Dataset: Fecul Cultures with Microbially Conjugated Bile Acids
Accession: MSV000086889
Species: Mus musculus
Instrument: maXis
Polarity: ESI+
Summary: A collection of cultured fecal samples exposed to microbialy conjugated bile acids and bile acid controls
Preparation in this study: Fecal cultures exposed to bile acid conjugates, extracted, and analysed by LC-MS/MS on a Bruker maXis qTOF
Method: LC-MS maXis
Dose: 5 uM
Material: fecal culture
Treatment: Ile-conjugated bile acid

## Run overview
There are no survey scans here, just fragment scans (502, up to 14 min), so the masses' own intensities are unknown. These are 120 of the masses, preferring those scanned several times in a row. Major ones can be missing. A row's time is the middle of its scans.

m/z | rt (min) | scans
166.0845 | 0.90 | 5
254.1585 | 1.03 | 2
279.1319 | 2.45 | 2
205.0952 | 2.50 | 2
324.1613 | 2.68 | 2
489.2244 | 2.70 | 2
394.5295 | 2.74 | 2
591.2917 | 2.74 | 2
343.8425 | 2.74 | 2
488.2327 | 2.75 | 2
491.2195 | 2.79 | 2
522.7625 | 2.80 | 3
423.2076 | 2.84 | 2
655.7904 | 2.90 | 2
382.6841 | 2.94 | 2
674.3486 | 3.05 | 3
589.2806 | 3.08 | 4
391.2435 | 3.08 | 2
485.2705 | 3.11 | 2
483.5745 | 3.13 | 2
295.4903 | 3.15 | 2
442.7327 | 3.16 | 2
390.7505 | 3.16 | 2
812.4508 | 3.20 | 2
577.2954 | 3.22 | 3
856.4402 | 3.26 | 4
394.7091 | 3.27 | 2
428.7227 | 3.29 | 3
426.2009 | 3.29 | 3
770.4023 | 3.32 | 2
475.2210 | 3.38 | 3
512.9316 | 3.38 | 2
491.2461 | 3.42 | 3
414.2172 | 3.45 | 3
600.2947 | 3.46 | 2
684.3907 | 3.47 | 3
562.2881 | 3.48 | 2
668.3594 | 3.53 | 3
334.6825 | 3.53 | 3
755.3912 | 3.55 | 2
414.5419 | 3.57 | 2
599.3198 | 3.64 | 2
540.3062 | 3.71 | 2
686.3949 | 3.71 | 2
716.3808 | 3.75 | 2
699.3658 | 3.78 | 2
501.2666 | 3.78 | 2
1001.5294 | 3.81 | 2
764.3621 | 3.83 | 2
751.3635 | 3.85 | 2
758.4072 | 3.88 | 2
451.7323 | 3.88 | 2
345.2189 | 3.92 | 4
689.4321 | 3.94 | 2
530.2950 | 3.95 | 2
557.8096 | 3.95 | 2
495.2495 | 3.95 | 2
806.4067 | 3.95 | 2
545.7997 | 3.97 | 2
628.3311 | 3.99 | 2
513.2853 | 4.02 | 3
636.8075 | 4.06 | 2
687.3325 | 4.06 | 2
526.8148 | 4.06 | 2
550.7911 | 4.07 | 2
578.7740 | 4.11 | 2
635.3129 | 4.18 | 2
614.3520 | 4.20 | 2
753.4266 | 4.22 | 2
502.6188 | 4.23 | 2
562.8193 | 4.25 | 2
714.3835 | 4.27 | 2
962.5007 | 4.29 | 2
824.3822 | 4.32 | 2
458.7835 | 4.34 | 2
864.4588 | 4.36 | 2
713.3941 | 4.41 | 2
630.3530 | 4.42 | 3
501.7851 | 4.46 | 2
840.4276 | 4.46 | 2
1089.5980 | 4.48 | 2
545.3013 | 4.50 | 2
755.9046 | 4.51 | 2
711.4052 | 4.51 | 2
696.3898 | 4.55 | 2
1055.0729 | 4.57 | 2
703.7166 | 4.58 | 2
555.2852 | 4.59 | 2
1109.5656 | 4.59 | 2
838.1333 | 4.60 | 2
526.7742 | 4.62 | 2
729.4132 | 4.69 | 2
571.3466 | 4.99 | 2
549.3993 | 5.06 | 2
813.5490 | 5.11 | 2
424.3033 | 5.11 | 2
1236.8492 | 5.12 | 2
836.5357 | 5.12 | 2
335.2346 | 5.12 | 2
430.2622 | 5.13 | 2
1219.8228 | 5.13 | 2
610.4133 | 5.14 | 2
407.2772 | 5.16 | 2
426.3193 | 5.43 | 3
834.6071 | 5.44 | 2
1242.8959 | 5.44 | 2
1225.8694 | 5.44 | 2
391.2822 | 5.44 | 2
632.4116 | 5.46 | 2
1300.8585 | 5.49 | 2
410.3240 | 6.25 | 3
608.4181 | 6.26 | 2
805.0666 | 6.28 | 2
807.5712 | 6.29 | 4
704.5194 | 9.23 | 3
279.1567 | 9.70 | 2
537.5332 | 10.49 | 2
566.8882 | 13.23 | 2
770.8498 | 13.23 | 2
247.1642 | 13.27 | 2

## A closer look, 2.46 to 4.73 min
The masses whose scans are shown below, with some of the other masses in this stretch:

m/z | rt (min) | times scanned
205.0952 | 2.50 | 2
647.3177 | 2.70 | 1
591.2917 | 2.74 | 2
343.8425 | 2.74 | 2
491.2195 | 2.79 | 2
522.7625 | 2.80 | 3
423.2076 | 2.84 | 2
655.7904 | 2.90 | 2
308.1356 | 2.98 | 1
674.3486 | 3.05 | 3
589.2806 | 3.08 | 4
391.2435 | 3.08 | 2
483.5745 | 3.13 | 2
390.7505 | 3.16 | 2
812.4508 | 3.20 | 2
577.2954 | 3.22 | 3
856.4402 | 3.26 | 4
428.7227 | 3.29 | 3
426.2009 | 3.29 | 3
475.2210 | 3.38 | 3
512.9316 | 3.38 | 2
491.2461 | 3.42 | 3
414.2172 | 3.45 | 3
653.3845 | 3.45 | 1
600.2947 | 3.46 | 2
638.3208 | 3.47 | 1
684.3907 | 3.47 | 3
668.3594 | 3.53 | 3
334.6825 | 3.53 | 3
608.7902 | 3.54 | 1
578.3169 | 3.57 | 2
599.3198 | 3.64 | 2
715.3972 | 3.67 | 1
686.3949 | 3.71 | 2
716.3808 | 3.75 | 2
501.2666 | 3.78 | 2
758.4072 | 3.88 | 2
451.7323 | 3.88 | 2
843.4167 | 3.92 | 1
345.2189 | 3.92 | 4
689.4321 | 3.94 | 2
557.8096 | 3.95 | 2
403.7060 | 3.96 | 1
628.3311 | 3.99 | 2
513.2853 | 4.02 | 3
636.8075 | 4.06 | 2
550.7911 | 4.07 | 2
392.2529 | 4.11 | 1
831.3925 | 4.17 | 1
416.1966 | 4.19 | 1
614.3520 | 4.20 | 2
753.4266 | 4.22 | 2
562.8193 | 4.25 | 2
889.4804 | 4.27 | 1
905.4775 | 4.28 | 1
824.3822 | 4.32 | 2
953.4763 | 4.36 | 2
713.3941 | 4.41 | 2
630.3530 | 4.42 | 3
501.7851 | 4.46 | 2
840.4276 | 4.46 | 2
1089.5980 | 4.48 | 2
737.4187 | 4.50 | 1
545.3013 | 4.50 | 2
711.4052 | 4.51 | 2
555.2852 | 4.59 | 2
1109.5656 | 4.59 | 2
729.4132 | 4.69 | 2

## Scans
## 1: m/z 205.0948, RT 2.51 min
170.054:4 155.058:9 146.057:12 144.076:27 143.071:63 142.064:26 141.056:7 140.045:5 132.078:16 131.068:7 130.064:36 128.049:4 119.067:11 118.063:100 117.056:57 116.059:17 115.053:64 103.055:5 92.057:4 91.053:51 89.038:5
Tentatively Tryptophan, NC(Cc1c[nH]c2ccccc12)C(=O)O (C11H12N2O2, [M+H]+).
Assigned peaks:
  155.058: C10H7N2+
  146.057: C9H8NO+ (C2H5NO lost)
  142.064: C10H8N+ (CH5NO2 lost)
  130.064: C9H8N+ (C2H5NO2 lost)
  128.049: C9H6N+ (C2H7NO2 lost)
  118.063: C8H8N+ (C3H5NO2 lost)
  115.053: C9H7+ (C2H6N2O2 lost)
  91.053: C7H7+ (C4H6N2O2 lost)
  89.038: C7H5+ (C4H8N2O2 lost)
Structure candidates for C11H12N2O2 [M+H]+, most likely first:
  Tryptophan, NC(Cc1c[nH]c2ccccc12)C(=O)O 51%
  not listed 49%

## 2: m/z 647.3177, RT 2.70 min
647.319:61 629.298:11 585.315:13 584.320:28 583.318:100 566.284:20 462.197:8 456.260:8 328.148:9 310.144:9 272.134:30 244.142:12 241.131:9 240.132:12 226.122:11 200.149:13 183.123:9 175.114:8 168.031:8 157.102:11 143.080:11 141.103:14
No annotation.

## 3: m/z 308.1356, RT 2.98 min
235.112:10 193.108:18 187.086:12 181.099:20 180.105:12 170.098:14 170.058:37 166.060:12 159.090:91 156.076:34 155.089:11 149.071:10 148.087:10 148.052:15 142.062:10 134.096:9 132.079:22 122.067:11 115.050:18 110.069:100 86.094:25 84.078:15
Fragments with one fitting formula: 134.096 C9H12N+.

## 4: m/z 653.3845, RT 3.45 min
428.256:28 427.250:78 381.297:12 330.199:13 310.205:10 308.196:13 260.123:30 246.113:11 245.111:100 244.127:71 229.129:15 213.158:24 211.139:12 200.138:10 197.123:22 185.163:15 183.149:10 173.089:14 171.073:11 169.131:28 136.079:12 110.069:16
Ion C31H53N6O9+, likely [M+H]+ of C31H52N6O9; structure open. A better scan would help confirm this.
Assigned peaks:
  330.199: C15H28N3O5+
  310.205: C11H28N5O5+
  244.127: C10H18N3O4+
  213.158: C11H21N2O2+
  211.139: C6H19N4O4+
  200.138: C9H18N3O2+
  197.123: C5H17N4O4+
  185.163: C10H21N2O+
  169.131: C9H17N2O+
  110.069: C5H8N3+
Structure candidates for C31H52N6O9 [M+H]+, most likely first:
  CC(C)CC(NC(=O)C(N)C(C)C)C(=O)N1CCCC1C(=O)NC(C(=O)N1CCCC1C(=O)NC(CCC(=O)O)C(=O)O)C(C)C 24%
  not listed 76%

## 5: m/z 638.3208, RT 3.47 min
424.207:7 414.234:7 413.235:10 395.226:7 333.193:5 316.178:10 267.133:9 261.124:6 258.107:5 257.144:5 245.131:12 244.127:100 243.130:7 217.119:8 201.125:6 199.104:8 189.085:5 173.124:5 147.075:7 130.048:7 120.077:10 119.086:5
C36H41FN7O3+ fits the precursor's mass; [M+H]+ of C36H40FN7O3. Structure not assigned.
Assigned peaks:
  413.235: C28H30FN2+
  395.226: C24H31N2O3+
  257.144: C16H18FN2+
  189.085: C8H9N6+
  147.075: C5H11N2O3+
  130.048: C5H8NO3+
  119.086: C6H12FO+

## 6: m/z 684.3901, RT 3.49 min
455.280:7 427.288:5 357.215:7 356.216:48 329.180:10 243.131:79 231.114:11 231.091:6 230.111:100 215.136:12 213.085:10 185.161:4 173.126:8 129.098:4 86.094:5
Ion C31H54N7O10+, likely [M+H]+ of C31H53N7O10; structure open. Likely class: Carboxylic acids and derivatives.
Assigned peaks:
  215.136: C10H19N2O3+
  173.126: C8H17N2O2+
  86.094: C5H12N+

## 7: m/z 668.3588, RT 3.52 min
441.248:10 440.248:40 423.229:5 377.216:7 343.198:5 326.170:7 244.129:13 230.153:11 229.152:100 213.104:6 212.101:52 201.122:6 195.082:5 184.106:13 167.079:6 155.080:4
Ion C30H50N7O10+, likely [M+H]+ of C30H49N7O10; structure open. Likely class: Peptidomimetics.
Assigned peaks:
  229.152: C11H21N2O3+
  212.101: C9H14N3O3+
  201.122: C9H17N2O3+
  184.106: C8H14N3O2+
  167.079: C8H11N2O2+
  155.080: C7H11N2O2+

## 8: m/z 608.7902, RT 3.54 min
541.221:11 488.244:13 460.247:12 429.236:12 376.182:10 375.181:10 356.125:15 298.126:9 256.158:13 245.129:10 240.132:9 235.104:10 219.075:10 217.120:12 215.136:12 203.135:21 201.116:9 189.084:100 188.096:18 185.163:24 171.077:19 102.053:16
Fragments with one fitting formula: 102.053 C4H8NO2+.

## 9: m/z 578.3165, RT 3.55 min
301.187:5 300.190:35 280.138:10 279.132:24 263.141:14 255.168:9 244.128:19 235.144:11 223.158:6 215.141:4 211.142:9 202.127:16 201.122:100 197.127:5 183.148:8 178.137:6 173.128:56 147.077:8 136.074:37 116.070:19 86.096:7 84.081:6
Ion C28H44N5O8+, likely [M+H]+ of C28H43N5O8; structure open.
Assigned peaks:
  279.132: C14H19N2O4+
  263.141: C19H19O+
  255.168: C13H23N2O3+
  244.128: C10H18N3O4+
  235.144: C18H19+
  215.141: C15H19O+
  211.142: C11H19N2O2+
  201.122: C9H17N2O3+
  197.127: C10H17N2O2+
  183.148: C10H19N2O+
  173.128: C8H17N2O2+
  147.077: C5H11N2O3+
  136.074: C8H10NO+
  116.070: C5H10NO2+
  86.096: C5H12N+
  84.081: C5H10N+

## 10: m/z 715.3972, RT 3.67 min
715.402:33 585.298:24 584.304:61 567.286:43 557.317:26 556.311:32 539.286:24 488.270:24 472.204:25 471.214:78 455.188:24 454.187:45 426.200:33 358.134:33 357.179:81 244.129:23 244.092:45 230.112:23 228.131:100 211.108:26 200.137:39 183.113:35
Ion C31H55N8O11+, likely [M+H]+ of C31H54N8O11; structure open.
Assigned peaks:
  426.200: C16H32N3O10+
  228.131: C10H18N3O3+
  200.137: C9H18N3O2+

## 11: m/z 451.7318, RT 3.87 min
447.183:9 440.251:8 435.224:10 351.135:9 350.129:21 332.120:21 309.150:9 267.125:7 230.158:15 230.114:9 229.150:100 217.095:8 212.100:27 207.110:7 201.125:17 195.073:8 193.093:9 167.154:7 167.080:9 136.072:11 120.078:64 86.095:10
Fragments with one fitting formula: 167.154 C10H19N2+, 86.095 C5H12N+.

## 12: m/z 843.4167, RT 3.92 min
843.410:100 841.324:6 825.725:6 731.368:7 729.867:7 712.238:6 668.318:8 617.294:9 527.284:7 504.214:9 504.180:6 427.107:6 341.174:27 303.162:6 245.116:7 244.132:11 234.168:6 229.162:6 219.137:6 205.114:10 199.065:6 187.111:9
Ion C38H60N8NaO12+, likely [M+Na]+ of C38H60N8O12; structure open. This ion alone may not settle the call.
Assigned peaks:
  843.410: C38H60N8NaO12+ (precursor)
  219.137: C14H19O2+
  187.111: C13H15O+

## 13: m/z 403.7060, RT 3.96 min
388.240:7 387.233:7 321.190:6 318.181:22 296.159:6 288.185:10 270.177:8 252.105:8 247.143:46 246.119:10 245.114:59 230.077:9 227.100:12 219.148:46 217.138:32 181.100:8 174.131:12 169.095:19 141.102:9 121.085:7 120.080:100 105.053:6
Fragments with one fitting formula: 120.080 C8H10N+, 105.053 C4H9O3+. Possible markers: 120.080 (phenylalanine immonium).

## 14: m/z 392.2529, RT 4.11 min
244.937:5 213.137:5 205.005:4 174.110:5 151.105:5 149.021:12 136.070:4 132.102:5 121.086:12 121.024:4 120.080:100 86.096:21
[M+H]+ of C21H33N3O4; a weak lead is Phe-Ile-Leu, CCC(C)C(NC(=O)C(N)Cc1ccccc1)C(=O)NC(CC(C)C)C(=O)O or something close to it. Likely class: Polypeptides.
Assigned peaks:
  213.137: C14H17N2+ (C7H17NO4 lost)
  174.110: C8H16NO3+
  151.105: C5H15N2O3+
  149.021: C8H5O3+
  136.070: C3H10N3O3+
  132.102: C6H14NO2+
  121.024: C2H5N2O4+
  120.080: C8H10N+
  86.096: C5H12N+

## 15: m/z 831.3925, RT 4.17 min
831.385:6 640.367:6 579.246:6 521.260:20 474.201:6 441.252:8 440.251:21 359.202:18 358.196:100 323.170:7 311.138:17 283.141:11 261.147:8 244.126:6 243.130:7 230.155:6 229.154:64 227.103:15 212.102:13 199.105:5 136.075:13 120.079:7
Ion formula probably C43H55N6O11+.
Assigned peaks:
  831.385: C43H55N6O11+ (precursor)
  283.141: C17H19N2O2+
  261.147: C16H21O3+
  199.105: C9H15N2O3+
  136.075: C8H10NO+
  120.079: C8H10N+

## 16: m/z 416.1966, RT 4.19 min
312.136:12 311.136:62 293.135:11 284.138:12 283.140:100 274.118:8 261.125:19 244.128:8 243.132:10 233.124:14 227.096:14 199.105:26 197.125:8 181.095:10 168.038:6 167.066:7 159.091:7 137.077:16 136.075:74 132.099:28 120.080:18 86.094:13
Formula candidates: C22H30N3O3S+, score 0.21. Fragments with one fitting formula: 120.080 C8H10N+, 86.094 C5H12N+. Possible markers: 120.080 (phenylalanine immonium).

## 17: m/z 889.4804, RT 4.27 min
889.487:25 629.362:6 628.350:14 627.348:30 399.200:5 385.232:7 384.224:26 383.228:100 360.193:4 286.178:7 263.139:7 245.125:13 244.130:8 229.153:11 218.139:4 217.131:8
[M+H]+ of C46H64N8O10; a weak lead is CCC(C)C(NC(=O)C1CCCN1C(=O)CNC(=O)C1CCCN1C(=O)C(Cc1ccccc1)NC(=O)C1CCCN1C(=O)C(Cc1ccc(O)cc1)NC(=O)C(N)C(C)C)C(=O)O or something close to it. Likely class: Carboxylic acids and derivatives.
Assigned peaks:
  286.178: C18H24NO2+
  229.153: C11H21N2O3+
  218.139: C11H16N5+
  217.131: C13H17N2O+
Structure candidates for C46H64N8O10 [M+H]+, most likely first:
  CCC(C)C(NC(=O)C1CCCN1C(=O)CNC(=O)C1CCCN1C(=O)C(Cc1ccccc1)NC(=O)C1CCCN1C(=O)C(Cc1ccc(O)cc1)NC(=O)C(N)C(C)C)C(=O)O 38%
  not listed 62%

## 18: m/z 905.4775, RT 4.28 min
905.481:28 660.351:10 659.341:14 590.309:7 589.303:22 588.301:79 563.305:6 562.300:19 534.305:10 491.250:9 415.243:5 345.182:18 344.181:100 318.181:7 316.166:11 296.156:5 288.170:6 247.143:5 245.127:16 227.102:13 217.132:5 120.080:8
[M+H]+ of C46H64N8O11; a weak lead is CC(NC(=O)C(NC(=O)C(N)Cc1ccccc1)C(C)C)C(=O)N1CCCC1C(=O)NC(Cc1ccccc1)C(=O)N1CCCC1C(=O)NC(CCC(=O)O)C(=O)NC(C(=O)O)C(C)C or something close to it. Likely class: Carboxylic acids and derivatives.
Assigned peaks:
  247.143: C14H19N2O2+
  245.127: C14H17N2O2+
  217.132: C13H17N2O+
  120.080: C8H10N+

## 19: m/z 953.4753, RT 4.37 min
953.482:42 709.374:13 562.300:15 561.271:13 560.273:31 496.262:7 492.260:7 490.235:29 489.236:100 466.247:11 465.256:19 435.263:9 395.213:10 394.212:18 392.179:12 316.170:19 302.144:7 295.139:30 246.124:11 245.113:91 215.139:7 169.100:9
Ion formula probably C50H65N8O11+.
Assigned peaks:
  169.100: C13H13+
Structure candidates for C50H64N8O11 [M+H]+, most likely first:
  CC(NC(=O)C(NC(=O)C(Cc1ccccc1)NC(=O)C(N)Cc1ccccc1)C(C)C)C(=O)N1CCCC1C(=O)NC(Cc1ccccc1)C(=O)N1CCCC1C(=O)NC(CCC(=O)O)C(=O)O (in silico) 12%
  not listed 88%

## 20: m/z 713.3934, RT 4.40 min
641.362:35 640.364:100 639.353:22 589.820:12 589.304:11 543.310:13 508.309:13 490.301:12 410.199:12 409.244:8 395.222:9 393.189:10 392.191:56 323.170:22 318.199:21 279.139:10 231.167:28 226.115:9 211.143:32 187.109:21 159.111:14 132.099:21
Unknown.

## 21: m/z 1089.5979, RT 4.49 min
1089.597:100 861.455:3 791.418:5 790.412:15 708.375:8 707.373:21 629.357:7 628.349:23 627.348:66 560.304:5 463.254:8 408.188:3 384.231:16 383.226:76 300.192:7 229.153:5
[M+H]+ of C55H80N10O13; a weak lead is CCC(C)C(NC(=O)C1CCCN1C(=O)CNC(=O)C1CCCN1C(=O)C(Cc1ccccc1)NC(=O)C1CCCN1C(=O)C(Cc1ccc(O)cc1)NC(=O)C(NC(=O)C(CC(C)C)NC(=O)C(N)CO)C(C)C)C(=O)O or something close to it. Likely class: Polypeptides.
Assigned peaks:
  1089.597: C55H81N10O13+ (precursor)
  229.153: C11H21N2O3+

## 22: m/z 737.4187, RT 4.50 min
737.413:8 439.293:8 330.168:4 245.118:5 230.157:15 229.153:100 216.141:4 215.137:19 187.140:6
No confident match or formula.

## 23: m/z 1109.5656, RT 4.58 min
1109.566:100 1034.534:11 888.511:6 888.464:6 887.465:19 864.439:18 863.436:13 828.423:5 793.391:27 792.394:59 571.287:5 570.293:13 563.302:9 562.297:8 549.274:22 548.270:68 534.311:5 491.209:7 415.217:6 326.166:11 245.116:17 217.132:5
Ion formula probably C57H77N10O13+.
Assigned peaks:
  1109.566: C57H77N10O13+ (precursor)
  245.116: C15H17O3+
  217.132: C13H17N2O+
Structure candidates for C57H76N10O13 [M+H]+, most likely first:
  CC(NC(=O)C(NC(=O)C(N)Cc1ccccc1)C(C)C)C(=O)N1CCCC1C(=O)NC(Cc1ccccc1)C(=O)N1CCCC1C(=O)NC(CCC(=O)O)C(=O)NC(C(=O)NC(Cc1ccccc1)C(=O)NCC(=O)O)C(C)C 14%
  not listed 86%

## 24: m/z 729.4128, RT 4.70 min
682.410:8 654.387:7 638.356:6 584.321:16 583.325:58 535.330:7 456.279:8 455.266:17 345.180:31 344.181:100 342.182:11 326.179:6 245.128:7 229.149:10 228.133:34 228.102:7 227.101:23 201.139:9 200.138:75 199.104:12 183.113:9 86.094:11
Fragments with one fitting formula: 86.094 C5H12N+.

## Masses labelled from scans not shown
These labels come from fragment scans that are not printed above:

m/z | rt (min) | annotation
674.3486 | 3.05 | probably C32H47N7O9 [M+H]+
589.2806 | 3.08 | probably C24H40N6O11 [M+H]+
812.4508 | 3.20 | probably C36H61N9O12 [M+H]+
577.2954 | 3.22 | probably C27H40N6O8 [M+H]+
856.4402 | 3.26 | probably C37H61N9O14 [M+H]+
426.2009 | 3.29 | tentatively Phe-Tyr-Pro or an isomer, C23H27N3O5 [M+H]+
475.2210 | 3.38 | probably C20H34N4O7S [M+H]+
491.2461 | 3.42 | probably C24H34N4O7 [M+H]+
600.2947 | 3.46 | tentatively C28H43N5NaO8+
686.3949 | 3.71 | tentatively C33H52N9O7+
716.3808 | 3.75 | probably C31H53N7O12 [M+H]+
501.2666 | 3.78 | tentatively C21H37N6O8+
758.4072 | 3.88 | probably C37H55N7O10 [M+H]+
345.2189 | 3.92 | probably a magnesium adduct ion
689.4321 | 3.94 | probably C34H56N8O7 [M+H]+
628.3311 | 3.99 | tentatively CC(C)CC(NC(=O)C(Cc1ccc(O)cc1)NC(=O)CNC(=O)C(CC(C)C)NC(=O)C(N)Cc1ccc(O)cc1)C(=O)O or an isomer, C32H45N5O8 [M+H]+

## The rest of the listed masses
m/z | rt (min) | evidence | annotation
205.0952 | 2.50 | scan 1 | tentatively Tryptophan, C11H12N2O2 [M+H]+
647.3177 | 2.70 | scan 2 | no label
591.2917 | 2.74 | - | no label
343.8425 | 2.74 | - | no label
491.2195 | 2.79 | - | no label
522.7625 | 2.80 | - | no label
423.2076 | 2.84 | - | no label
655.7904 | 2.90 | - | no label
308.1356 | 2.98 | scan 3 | no label
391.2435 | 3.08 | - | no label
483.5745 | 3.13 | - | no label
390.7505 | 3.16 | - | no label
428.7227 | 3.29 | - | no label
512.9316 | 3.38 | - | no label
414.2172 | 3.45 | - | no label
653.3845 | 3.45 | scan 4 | probably C31H52N6O9 [M+H]+
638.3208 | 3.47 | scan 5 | probably C36H40FN7O3 [M+H]+
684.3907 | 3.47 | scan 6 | probably C31H53N7O10 [M+H]+
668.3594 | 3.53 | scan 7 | probably C30H49N7O10 [M+H]+
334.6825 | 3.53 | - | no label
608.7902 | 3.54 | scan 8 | no label
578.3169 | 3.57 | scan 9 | probably C28H43N5O8 [M+H]+
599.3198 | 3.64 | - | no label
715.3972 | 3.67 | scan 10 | probably C31H54N8O11 [M+H]+
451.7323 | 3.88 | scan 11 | no label
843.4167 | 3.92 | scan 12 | probably C38H60N8O12 [M+Na]+
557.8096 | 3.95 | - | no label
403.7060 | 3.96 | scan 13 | no label
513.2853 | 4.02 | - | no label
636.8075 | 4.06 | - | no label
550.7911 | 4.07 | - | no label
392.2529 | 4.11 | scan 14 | tentatively Phe-Ile-Leu or an isomer, C21H33N3O4 [M+H]+
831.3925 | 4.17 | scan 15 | tentatively C43H55N6O11+
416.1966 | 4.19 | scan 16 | no label
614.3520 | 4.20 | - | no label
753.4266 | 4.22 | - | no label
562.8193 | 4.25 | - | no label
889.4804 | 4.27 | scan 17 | tentatively CCC(C)C(NC(=O)C1CCCN1C(=O)CNC(=O)C1CCCN1C(=O)C(Cc1ccccc1)NC(=O)C1CCCN1C(=O)C(Cc1ccc(O)cc1)NC(=O)C(N)C(C)C)C(=O)O or an isomer, C46H64N8O10 [M+H]+
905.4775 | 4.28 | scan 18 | tentatively CC(NC(=O)C(NC(=O)C(N)Cc1ccccc1)C(C)C)C(=O)N1CCCC1C(=O)NC(Cc1ccccc1)C(=O)N1CCCC1C(=O)NC(CCC(=O)O)C(=O)NC(C(=O)O)C(C)C or an isomer, C46H64N8O11 [M+H]+
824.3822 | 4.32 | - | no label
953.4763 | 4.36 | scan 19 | tentatively C50H65N8O11+
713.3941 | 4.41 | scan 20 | no label
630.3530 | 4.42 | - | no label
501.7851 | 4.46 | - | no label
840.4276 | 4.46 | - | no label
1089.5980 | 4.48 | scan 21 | tentatively CCC(C)C(NC(=O)C1CCCN1C(=O)CNC(=O)C1CCCN1C(=O)C(Cc1ccccc1)NC(=O)C1CCCN1C(=O)C(Cc1ccc(O)cc1)NC(=O)C(NC(=O)C(CC(C)C)NC(=O)C(N)CO)C(C)C)C(=O)O or an isomer, C55H80N10O13 [M+H]+
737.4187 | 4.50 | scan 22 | no label
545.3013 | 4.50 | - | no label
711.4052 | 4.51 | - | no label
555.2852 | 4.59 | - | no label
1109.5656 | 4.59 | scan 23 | tentatively C57H77N10O13+
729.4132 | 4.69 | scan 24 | no label